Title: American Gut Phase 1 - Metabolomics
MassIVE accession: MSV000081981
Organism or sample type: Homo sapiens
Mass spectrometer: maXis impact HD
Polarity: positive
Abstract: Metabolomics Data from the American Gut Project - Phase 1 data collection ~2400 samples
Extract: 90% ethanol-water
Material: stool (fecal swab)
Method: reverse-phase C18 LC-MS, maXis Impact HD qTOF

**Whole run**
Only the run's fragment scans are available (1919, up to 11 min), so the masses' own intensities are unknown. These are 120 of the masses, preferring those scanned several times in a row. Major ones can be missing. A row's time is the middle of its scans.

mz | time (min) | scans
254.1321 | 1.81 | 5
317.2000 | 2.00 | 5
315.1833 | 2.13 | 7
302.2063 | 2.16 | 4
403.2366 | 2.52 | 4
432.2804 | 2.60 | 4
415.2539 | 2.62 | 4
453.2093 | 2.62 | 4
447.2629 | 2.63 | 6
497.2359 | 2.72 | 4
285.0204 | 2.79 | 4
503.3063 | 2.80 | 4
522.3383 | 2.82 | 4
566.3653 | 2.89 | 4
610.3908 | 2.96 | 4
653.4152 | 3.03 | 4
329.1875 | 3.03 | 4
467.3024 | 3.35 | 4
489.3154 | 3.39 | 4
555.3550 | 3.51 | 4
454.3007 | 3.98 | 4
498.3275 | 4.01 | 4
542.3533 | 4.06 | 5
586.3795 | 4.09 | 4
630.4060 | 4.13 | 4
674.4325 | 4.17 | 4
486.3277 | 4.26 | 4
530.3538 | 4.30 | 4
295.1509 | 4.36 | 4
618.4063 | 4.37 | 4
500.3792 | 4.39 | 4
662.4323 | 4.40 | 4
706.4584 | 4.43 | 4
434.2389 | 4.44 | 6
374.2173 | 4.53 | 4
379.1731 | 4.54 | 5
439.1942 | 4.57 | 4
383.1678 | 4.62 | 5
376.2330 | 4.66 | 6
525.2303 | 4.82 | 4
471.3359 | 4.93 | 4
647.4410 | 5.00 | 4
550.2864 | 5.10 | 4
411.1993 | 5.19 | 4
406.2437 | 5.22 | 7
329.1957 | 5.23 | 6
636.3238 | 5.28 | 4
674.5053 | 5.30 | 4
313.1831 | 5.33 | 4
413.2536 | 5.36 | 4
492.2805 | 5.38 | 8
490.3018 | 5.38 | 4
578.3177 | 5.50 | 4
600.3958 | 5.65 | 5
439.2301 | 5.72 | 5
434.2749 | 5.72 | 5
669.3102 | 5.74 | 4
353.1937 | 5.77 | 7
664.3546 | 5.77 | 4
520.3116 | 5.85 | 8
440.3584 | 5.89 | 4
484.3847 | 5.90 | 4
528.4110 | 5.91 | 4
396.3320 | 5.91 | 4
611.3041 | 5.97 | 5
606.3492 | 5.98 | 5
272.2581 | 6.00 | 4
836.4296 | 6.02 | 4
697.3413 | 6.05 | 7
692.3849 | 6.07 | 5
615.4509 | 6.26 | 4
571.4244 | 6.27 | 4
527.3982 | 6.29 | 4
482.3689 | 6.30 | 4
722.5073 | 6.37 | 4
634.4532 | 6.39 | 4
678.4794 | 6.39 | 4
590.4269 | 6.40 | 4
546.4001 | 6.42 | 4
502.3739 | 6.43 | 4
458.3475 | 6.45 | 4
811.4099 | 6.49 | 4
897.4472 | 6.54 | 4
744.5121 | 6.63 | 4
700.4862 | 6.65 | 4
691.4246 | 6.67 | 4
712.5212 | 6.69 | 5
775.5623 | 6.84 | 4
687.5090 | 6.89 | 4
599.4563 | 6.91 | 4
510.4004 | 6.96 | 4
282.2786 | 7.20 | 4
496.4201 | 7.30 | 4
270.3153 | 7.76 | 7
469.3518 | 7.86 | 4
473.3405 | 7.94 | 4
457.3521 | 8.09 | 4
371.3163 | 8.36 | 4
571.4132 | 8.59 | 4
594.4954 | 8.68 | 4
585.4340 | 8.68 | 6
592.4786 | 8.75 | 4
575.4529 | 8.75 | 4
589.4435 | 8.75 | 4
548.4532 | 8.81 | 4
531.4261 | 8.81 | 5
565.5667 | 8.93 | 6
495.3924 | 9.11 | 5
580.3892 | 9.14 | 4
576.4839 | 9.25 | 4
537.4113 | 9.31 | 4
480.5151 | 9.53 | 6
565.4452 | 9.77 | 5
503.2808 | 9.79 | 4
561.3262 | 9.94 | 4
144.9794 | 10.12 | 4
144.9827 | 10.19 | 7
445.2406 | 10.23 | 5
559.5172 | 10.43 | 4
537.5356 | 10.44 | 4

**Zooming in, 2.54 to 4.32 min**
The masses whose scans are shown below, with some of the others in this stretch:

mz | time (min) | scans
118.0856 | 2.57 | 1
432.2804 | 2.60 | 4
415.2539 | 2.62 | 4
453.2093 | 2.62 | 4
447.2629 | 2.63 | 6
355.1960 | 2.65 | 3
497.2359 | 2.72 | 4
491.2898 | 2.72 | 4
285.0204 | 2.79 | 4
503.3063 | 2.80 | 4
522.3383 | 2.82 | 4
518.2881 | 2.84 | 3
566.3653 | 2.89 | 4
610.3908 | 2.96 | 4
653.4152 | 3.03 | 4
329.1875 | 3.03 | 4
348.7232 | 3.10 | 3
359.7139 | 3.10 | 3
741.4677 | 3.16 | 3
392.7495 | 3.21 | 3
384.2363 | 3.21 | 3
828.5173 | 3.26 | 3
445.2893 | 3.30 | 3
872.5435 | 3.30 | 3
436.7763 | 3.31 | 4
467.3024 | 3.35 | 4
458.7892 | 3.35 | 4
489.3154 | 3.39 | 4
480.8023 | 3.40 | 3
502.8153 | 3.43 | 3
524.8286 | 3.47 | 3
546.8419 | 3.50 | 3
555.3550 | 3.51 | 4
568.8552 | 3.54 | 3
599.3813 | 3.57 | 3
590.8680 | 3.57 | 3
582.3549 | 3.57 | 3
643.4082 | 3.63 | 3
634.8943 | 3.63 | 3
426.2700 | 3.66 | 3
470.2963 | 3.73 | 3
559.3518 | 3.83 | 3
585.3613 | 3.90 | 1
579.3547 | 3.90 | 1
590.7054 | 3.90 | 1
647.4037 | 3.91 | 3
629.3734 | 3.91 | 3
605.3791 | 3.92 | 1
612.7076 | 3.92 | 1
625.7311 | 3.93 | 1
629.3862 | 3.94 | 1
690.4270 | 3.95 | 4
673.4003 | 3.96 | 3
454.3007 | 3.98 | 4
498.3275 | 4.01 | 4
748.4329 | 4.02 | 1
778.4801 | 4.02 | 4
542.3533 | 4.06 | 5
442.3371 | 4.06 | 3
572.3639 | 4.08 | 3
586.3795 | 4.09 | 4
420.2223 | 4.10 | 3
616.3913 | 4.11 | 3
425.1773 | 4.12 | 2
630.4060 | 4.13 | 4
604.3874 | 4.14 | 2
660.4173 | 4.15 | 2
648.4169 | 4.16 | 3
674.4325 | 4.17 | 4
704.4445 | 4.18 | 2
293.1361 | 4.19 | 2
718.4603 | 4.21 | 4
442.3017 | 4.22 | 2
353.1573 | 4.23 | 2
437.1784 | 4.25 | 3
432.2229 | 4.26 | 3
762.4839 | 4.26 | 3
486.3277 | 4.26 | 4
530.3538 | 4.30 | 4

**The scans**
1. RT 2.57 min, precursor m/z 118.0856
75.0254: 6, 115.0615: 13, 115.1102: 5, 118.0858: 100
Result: Tentative composition C5H12NO2+. A better scan would help confirm this.

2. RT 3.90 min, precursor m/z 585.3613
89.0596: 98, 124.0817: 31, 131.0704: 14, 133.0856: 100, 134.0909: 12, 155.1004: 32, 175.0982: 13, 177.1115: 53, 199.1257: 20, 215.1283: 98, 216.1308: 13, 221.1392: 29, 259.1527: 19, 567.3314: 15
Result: By mass alone: 131.0704 C6H11O3+, 89.0596 C4H9O2+. Possible markers: 89.0596 (polyethylene glycol unit). No confident formula. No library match.

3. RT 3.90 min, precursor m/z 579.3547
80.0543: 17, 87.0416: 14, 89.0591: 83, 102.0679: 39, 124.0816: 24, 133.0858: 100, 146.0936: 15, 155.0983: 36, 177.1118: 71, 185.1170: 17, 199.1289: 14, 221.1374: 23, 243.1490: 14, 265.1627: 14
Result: Tentative composition C32H51O9+. A better scan would help confirm this.
Peaks:
m/z 265.1627 C12H25O6+
m/z 185.1170 C10H17O3+

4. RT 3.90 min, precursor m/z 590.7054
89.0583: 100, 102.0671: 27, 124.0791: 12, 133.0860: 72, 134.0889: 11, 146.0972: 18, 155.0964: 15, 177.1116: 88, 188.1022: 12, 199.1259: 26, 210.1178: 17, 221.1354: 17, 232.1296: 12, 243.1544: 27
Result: No confident formula. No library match.

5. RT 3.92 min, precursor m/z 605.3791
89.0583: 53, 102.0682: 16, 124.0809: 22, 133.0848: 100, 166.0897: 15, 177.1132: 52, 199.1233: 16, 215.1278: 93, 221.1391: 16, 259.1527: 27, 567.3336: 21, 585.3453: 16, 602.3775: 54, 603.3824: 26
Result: Tentative composition C38H53O6+. A better scan would help confirm this.

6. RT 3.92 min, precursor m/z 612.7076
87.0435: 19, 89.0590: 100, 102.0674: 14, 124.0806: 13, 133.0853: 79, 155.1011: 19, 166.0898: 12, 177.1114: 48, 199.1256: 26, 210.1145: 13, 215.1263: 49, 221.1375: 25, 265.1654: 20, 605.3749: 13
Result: By mass alone: 89.0590 C4H9O2+, 87.0435 C4H7O2+. Possible markers: 89.0590 (polyethylene glycol unit). No confident formula. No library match.

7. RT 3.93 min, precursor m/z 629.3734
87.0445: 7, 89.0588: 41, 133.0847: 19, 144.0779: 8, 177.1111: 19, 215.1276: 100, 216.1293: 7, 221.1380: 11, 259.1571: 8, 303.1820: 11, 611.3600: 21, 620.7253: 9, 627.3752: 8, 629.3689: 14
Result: Ion C29H57O14+, likely [M+H]+ of C29H56O14; structure open.
Ranked candidates for C29H56O14 [M+H]+:
O=C(O)CCCCCCCC(=O)OCCOCCOCCOCCOCCOCCOCCOCCOCCOCCO (in silico): 9%
C#CCOCCOCCOCCOCCOCCOCCOCCOCCOCCOCCOCCOCCOCCO: 4%
something else: 87%
Peaks:
m/z 629.3689 C29H57O14+ (precursor)
m/z 611.3600 C29H55O13+ loss of H2O
m/z 221.1380 C10H21O5+
m/z 215.1276 C11H19O4+
m/z 89.0588 C4H9O2+
m/z 87.0445 C4H7O2+

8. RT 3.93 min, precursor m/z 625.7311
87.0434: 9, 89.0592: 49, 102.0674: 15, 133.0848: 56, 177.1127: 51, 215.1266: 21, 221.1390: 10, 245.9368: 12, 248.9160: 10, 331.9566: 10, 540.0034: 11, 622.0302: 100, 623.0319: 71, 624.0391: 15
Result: By mass alone: 89.0592 C4H9O2+, 87.0434 C4H7O2+. Possible markers: 89.0592 (polyethylene glycol unit). No confident formula. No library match.

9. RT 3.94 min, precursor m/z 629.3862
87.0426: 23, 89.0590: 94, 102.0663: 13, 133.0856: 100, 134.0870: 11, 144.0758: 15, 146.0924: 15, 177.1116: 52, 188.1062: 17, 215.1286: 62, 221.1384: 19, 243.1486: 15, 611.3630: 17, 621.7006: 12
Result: By mass alone: 144.0758 C5H10N3O2+, 89.0590 C4H9O2+. Possible markers: 89.0590 (polyethylene glycol unit). Candidate ion formulas, none certain: C29H53N6O9+ 0.09. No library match.

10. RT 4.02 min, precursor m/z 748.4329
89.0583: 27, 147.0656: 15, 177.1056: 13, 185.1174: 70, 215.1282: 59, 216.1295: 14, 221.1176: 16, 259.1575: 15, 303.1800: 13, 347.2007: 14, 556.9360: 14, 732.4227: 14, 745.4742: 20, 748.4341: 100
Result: No confident formula. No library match.

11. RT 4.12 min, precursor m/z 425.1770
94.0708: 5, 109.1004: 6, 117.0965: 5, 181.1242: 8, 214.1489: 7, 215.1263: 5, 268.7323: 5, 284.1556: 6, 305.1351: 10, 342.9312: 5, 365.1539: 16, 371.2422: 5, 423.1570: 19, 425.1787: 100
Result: Tentative composition C19H30NaO9+. A better scan would help confirm this.

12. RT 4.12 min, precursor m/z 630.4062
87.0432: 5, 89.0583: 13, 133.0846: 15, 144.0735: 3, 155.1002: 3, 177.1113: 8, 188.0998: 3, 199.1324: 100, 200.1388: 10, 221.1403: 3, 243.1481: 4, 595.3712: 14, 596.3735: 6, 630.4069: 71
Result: Ion C29H60NO13+, likely [M+NH4]+ of C29H56O13; structure open.
Peaks:
m/z 630.4069 C29H60NO13+ (precursor)
m/z 595.3712 C29H55O12+ loss of H2O + NH3
m/z 199.1324 C11H19O3+
m/z 87.0432 C4H7O2+

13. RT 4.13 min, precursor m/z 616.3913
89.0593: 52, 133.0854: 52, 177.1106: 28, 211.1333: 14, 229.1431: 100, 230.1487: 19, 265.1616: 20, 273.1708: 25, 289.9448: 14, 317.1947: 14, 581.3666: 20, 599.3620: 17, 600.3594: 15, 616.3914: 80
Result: Ion C28H58NO13+, likely [M+NH4]+ of C28H54O13; structure open. A better scan would help confirm this.
Ranked candidates for C28H54O13 [M+NH4]+:
O=C(CCCCCCCCC(=O)OCCOCCOCCOCCOCCO)OCCOCCOCCOCCO (in silico): 8%
O=C(O)CCCCCCCCC(=O)OCCOCCOCCOCCOCCOCCOCCOCCOCCO (in silico): 7%
something else: 85%
Peaks:
m/z 616.3914 C28H58NO13+ (precursor)
m/z 600.3594 C27H54NO13+ loss of CH4
m/z 599.3620 C28H55O13+ loss of NH3
m/z 317.1947 C16H29O6+
m/z 273.1708 C14H25O5+
m/z 229.1431 C12H21O4+
m/z 211.1333 C12H19O3+
m/z 89.0593 C4H9O2+

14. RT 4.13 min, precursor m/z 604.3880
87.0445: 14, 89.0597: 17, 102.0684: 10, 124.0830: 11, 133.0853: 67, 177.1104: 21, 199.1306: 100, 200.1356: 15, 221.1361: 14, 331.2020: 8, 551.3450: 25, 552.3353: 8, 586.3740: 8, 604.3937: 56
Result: By mass alone: 89.0597 C4H9O2+, 87.0445 C4H7O2+. Possible markers: 89.0597 (polyethylene glycol unit). No confident formula. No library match.

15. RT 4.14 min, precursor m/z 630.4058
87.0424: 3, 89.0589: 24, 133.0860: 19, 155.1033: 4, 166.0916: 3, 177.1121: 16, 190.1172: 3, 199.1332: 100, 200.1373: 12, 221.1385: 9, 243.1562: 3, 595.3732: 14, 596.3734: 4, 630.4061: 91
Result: Ion C29H60NO13+, likely [M+NH4]+ of C29H56O13; structure open.
Peaks:
m/z 630.4061 C29H60NO13+ (precursor)
m/z 221.1385 C10H21O5+
m/z 199.1332 C11H19O3+
m/z 89.0589 C4H9O2+

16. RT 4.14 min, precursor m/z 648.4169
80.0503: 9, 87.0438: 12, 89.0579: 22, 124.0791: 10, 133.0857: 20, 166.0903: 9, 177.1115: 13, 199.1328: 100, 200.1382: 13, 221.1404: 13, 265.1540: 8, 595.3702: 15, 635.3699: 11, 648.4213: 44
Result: Tentative composition C29H62NO14+. This ion alone may not settle the call.
Peaks:
m/z 648.4213 C29H62NO14+ (precursor)
m/z 595.3702 C29H55O12+ loss of 2 H2O + NH3
m/z 221.1404 C13H19NO2+•
m/z 199.1328 C11H19O3+
m/z 87.0438 C4H7O2+
m/z 80.0503 C5H6N+

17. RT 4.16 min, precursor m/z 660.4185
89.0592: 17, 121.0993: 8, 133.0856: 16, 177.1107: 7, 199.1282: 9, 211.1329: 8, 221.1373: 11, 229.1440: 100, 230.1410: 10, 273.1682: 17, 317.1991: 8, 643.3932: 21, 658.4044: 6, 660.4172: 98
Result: Ion C30H62NO14+, likely [M+NH4]+ of C30H58O14; structure open. A better scan would help confirm this.
Ranked candidates for C30H58O14 [M+NH4]+:
O=C(CCCCCCCCC(=O)OCCOCCOCCOCCOCCO)OCCOCCOCCOCCOCCO (in silico): 9%
O=C(O)CCCCCCCCC(=O)OCCOCCOCCOCCOCCOCCOCCOCCOCCOCCO (in silico): 4%
something else: 87%
Peaks:
m/z 660.4172 C30H62NO14+ (precursor)
m/z 273.1682 C14H25O5+
m/z 229.1440 C12H21O4+
m/z 221.1373 C10H21O5+
m/z 211.1329 C12H19O3+
m/z 89.0592 C4H9O2+

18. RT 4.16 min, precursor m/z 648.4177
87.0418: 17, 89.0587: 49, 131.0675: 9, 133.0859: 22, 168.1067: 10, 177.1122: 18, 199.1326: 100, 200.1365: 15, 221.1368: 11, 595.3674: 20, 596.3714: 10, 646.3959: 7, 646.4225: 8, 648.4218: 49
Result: Tentative composition C29H62NO14+. This ion alone may not settle the call.
Peaks:
m/z 648.4218 C29H62NO14+ (precursor)
m/z 595.3674 C29H55O12+ loss of 2 H2O + NH3
m/z 221.1368 C10H21O5+
m/z 199.1326 C11H19O3+
m/z 89.0587 C4H9O2+

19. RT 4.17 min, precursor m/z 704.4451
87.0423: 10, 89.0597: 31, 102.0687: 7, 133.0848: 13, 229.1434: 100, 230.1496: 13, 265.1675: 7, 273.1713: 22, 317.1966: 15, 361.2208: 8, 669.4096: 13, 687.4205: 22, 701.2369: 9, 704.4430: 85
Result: Tentative composition C32H66NO15+. A better scan would help confirm this.
Peaks:
m/z 704.4430 C32H66NO15+ (precursor)
m/z 361.2208 C18H33O7+
m/z 317.1966 C16H29O6+
m/z 273.1713 C17H23NO2+•
m/z 229.1434 C12H21O4+
m/z 89.0597 C4H9O2+

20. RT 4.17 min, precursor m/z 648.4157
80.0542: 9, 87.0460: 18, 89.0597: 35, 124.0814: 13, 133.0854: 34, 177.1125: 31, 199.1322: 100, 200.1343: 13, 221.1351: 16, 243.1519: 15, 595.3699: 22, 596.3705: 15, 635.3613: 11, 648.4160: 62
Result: Tentative composition C29H62NO14+.
Peaks:
m/z 648.4160 C29H62NO14+ (precursor)
m/z 595.3699 C29H55O12+ loss of 2 H2O + NH3
m/z 199.1322 C11H19O3+
m/z 89.0597 C4H9O2+

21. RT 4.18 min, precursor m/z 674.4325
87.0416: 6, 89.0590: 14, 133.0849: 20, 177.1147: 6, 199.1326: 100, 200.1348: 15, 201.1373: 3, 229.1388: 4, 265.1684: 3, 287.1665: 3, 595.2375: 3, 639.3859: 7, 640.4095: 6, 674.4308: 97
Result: Tentative composition C31H64NO14+. A better scan would help confirm this.
Peaks:
m/z 674.4308 C31H64NO14+ (precursor)
m/z 199.1326 C11H19O3+
m/z 89.0590 C4H9O2+

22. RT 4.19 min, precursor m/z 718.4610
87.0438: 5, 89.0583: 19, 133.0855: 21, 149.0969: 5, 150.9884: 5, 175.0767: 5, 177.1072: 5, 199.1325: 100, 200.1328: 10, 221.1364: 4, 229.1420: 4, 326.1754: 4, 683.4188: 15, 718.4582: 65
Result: Tentative composition C33H68NO15+. A better scan would help confirm this.
Peaks:
m/z 718.4582 C33H68NO15+ (precursor)
m/z 683.4188 C33H63O14+ loss of H2O + NH3
m/z 326.1754 C20H24NO3+
m/z 229.1420 C12H21O4+
m/z 199.1325 C11H19O3+
m/z 87.0438 C4H7O2+

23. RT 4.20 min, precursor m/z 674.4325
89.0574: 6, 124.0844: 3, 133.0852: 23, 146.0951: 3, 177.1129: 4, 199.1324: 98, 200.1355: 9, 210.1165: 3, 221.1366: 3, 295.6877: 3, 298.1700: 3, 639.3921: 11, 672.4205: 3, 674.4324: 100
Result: Tentative composition C31H64NO14+.
Peaks:
m/z 674.4324 C31H64NO14+ (precursor)
m/z 639.3921 C31H59O13+ loss of H2O + NH3
m/z 199.1324 C11H19O3+

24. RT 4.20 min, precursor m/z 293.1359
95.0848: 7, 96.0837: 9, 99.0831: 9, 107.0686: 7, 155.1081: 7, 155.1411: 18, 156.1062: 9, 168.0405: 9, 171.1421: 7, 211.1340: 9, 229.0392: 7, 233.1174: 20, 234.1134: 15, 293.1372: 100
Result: Tentative composition C14H22NaO5+. A better scan would help confirm this.

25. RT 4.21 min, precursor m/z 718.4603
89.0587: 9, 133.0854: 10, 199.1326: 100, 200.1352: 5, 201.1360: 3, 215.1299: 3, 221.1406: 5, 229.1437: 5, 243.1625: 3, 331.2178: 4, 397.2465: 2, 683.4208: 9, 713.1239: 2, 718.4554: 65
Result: Tentative composition C33H68NO15+.
Peaks:
m/z 718.4554 C33H68NO15+ (precursor)
m/z 683.4208 C33H63O14+ loss of H2O + NH3
m/z 229.1437 C12H21O4+
m/z 199.1326 C11H19O3+
m/z 89.0587 C4H9O2+

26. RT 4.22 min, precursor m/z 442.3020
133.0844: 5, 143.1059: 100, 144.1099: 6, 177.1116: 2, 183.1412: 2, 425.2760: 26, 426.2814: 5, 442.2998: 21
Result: Likely CCCCCC(=O)OCCOCCOCCOCCOCCOCCOCCO (C20H40O9, [M+NH4]+). Class: Fatty Acyls.
Ranked candidates for C20H40O9 [M+NH4]+:
CCCCCC(=O)OCCOCCOCCOCCOCCOCCOCCO: 75%
something else: 25%
Peaks:
m/z 442.2998 C20H44NO9+ (precursor)
m/z 425.2760 C20H41O9+ loss of NH3
m/z 143.1059 C8H15O2+

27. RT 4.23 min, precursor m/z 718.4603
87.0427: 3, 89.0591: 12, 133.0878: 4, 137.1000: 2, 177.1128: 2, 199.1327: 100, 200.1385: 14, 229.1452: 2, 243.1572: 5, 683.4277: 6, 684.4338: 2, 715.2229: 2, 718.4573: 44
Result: Ion C33H68NO15+, likely [M+NH4]+ of C33H64O15; structure open.
Peaks:
m/z 718.4573 C33H68NO15+ (precursor)
m/z 243.1572 C13H23O4+
m/z 199.1327 C11H19O3+
m/z 89.0591 C4H9O2+

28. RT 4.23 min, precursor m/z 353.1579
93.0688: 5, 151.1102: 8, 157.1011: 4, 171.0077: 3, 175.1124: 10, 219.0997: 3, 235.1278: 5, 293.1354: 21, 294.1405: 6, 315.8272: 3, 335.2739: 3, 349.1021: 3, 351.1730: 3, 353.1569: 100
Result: Tentative composition C16H26NaO7+.
Peaks:
m/z 353.1569 C16H26NaO7+ (precursor)
m/z 293.1354 C14H22NaO5+ loss of C2H4O2
m/z 219.0997 C11H16NaO3+
m/z 175.1124 C12H15O+
m/z 157.1011 C12H13+
m/z 93.0688 C7H9+

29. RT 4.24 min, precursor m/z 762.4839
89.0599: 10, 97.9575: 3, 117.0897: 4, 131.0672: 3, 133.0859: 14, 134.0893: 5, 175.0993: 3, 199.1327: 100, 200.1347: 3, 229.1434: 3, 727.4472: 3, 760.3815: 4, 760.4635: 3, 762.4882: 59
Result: By mass alone: 89.0599 C4H9O2+. No confident formula. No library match.

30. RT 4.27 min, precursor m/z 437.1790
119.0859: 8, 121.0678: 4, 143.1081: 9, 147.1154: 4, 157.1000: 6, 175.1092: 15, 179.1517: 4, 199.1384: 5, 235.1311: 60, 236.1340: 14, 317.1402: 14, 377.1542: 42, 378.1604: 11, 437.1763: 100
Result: Tentative composition C20H30NaO9+. A better scan would help confirm this.
Peaks:
m/z 437.1763 C20H30NaO9+ (precursor)
m/z 377.1542 C18H26NaO7+ loss of C2H4O2
m/z 175.1092 C10H16NaO+
m/z 157.1000 C12H13+
m/z 119.0859 C9H11+

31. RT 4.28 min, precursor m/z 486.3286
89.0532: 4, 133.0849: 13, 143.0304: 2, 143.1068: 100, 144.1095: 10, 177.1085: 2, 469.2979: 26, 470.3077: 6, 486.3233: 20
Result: Tentative composition C22H48NO10+. This ion alone may not settle the call.
Peaks:
m/z 486.3233 C22H48NO10+ (precursor)
m/z 469.2979 C22H45O10+ loss of NH3
m/z 143.1068 C8H15O2+

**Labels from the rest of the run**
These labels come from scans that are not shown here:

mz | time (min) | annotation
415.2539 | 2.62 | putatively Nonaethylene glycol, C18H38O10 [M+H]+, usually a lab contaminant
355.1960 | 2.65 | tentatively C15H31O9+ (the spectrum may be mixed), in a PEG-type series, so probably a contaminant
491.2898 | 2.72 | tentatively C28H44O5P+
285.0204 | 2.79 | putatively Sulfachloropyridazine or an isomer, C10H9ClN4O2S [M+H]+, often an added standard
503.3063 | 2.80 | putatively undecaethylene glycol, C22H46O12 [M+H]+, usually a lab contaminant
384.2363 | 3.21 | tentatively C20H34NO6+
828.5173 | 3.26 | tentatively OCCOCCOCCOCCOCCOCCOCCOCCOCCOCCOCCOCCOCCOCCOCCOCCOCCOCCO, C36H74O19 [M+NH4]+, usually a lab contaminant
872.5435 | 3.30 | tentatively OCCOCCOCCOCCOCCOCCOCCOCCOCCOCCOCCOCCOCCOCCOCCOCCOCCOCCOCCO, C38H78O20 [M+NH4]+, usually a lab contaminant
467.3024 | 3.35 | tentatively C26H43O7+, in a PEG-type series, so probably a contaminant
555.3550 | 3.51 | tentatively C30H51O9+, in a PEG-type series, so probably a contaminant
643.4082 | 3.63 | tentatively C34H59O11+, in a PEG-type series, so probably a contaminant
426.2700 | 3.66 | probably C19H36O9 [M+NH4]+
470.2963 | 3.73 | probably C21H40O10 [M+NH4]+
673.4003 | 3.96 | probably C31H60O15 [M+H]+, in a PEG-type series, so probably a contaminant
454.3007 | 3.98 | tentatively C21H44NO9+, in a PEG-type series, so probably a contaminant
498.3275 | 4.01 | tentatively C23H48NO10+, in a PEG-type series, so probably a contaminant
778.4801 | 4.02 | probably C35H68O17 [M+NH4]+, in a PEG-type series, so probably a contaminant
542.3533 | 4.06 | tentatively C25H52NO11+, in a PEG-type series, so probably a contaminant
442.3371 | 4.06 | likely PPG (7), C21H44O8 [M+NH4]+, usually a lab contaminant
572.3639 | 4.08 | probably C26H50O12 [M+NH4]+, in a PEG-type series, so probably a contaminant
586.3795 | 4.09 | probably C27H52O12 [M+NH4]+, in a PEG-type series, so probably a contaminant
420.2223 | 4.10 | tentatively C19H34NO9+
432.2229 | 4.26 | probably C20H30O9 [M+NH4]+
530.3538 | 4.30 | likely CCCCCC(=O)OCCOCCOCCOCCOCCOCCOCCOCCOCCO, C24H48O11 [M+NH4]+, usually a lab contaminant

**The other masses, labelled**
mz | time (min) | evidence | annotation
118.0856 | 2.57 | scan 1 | tentatively C5H12NO2+
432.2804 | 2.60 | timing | probably [M+NH4]+ of the molecule that gives 415.2539 (putatively Nonaethylene glycol), usually a lab contaminant
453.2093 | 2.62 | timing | probably [M+K]+ of the molecule that gives 415.2539 (putatively Nonaethylene glycol), usually a lab contaminant
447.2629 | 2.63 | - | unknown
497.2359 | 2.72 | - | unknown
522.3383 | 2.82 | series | likely an ethoxylated polymer, one of a series 44.026 Da apart in neutral mass
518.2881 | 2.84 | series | likely an ethoxylated polymer, one of a series 44.026 Da apart in neutral mass
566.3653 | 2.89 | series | likely an ethoxylated polymer, one of a series 44.026 Da apart in neutral mass
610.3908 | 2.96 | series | likely an ethoxylated polymer, one of a series 44.026 Da apart in neutral mass
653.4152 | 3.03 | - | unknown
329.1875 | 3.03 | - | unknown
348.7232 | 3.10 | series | likely an ethoxylated polymer, one of a series 44.026 Da apart in neutral mass
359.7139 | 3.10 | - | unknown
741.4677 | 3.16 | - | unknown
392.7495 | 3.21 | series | likely an ethoxylated polymer, one of a series 44.026 Da apart in neutral mass
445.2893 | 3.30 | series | likely an ethoxylated polymer, one of a series 44.026 Da apart in neutral mass
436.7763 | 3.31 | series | likely an ethoxylated polymer, one of a series 44.026 Da apart in neutral mass
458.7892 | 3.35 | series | likely an ethoxylated polymer, one of a series 44.026 Da apart in neutral mass
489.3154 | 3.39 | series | likely an ethoxylated polymer, one of a series 44.026 Da apart in neutral mass
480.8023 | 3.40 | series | likely an ethoxylated polymer, one of a series 44.026 Da apart in neutral mass
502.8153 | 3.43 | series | likely an ethoxylated polymer, one of a series 44.026 Da apart in neutral mass
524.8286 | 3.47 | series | likely an ethoxylated polymer, one of a series 44.026 Da apart in neutral mass
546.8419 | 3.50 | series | likely an ethoxylated polymer, one of a series 44.026 Da apart in neutral mass
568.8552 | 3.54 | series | likely an ethoxylated polymer, one of a series 44.026 Da apart in neutral mass
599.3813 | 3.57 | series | likely an ethoxylated polymer, one of a series 44.026 Da apart in neutral mass
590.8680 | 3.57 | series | likely an ethoxylated polymer, one of a series 44.026 Da apart in neutral mass
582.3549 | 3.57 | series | likely an ethoxylated polymer, one of a series 44.026 Da apart in neutral mass
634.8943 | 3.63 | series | likely an ethoxylated polymer, one of a series 44.026 Da apart in neutral mass
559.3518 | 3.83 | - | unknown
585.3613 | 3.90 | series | likely an ethoxylated polymer, one of a series 44.026 Da apart in neutral mass
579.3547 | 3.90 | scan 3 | tentatively C32H51O9+
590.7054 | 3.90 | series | likely an ethoxylated polymer, one of a series 44.026 Da apart in neutral mass
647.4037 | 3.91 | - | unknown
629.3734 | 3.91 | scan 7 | probably C29H56O14 [M+H]+, in a PEG-type series, so probably a contaminant
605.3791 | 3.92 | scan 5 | tentatively C38H53O6+, in a PEG-type series, so probably a contaminant
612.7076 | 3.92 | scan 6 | unknown
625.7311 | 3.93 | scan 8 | unknown
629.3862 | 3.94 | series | likely an ethoxylated polymer, one of a series 44.026 Da apart in neutral mass
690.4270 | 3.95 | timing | probably [M+NH4]+ of the molecule that gives 673.4003 (C31H60O15), in a PEG-type series, so probably a contaminant
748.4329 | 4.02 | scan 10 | unknown
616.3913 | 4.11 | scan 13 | probably C28H54O13 [M+NH4]+, in a PEG-type series, so probably a contaminant
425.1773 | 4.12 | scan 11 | tentatively C19H30NaO9+
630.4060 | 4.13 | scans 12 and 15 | probably C29H56O13 [M+NH4]+, in a PEG-type series, so probably a contaminant
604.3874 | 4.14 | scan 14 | unknown
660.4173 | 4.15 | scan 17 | probably C30H58O14 [M+NH4]+, in a PEG-type series, so probably a contaminant
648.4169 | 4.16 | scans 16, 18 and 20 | tentatively C29H62NO14+
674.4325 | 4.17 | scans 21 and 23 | tentatively C31H64NO14+, in a PEG-type series, so probably a contaminant
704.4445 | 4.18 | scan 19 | tentatively C32H66NO15+, in a PEG-type series, so probably a contaminant
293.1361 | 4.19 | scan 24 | tentatively C14H22NaO5+
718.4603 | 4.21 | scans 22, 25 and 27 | probably C33H64O15 [M+NH4]+, in a PEG-type series, so probably a contaminant
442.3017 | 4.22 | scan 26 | likely CCCCCC(=O)OCCOCCOCCOCCOCCOCCOCCO, C20H40O9 [M+NH4]+, usually a lab contaminant
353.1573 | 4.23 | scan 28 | tentatively C16H26NaO7+
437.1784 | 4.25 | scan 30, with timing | probably [M+Na]+ of the molecule that gives 432.2229 (C20H30O9)
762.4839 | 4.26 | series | likely an ethoxylated polymer, one of a series 44.026 Da apart in neutral mass
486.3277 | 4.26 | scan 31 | tentatively C22H48NO10+, in a PEG-type series, so probably a contaminant

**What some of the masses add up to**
- At 2.62 min, 3 masses probably come from one molecule, putatively Nonaethylene glycol (C18H38O10), usually a lab contaminant: 415.2539 [M+H]+, 432.2804 [M+NH4]+ and 453.2093 [M+K]+.
- At 3.96 min, 2 masses probably come from one molecule, C31H60O15, in a PEG-type series, so probably a contaminant: 673.4003 [M+H]+ and 690.4270 [M+NH4]+.
- At 4.26 min, 2 masses probably come from one molecule, C20H30O9: 432.2229 [M+NH4]+ and 437.1784 [M+Na]+.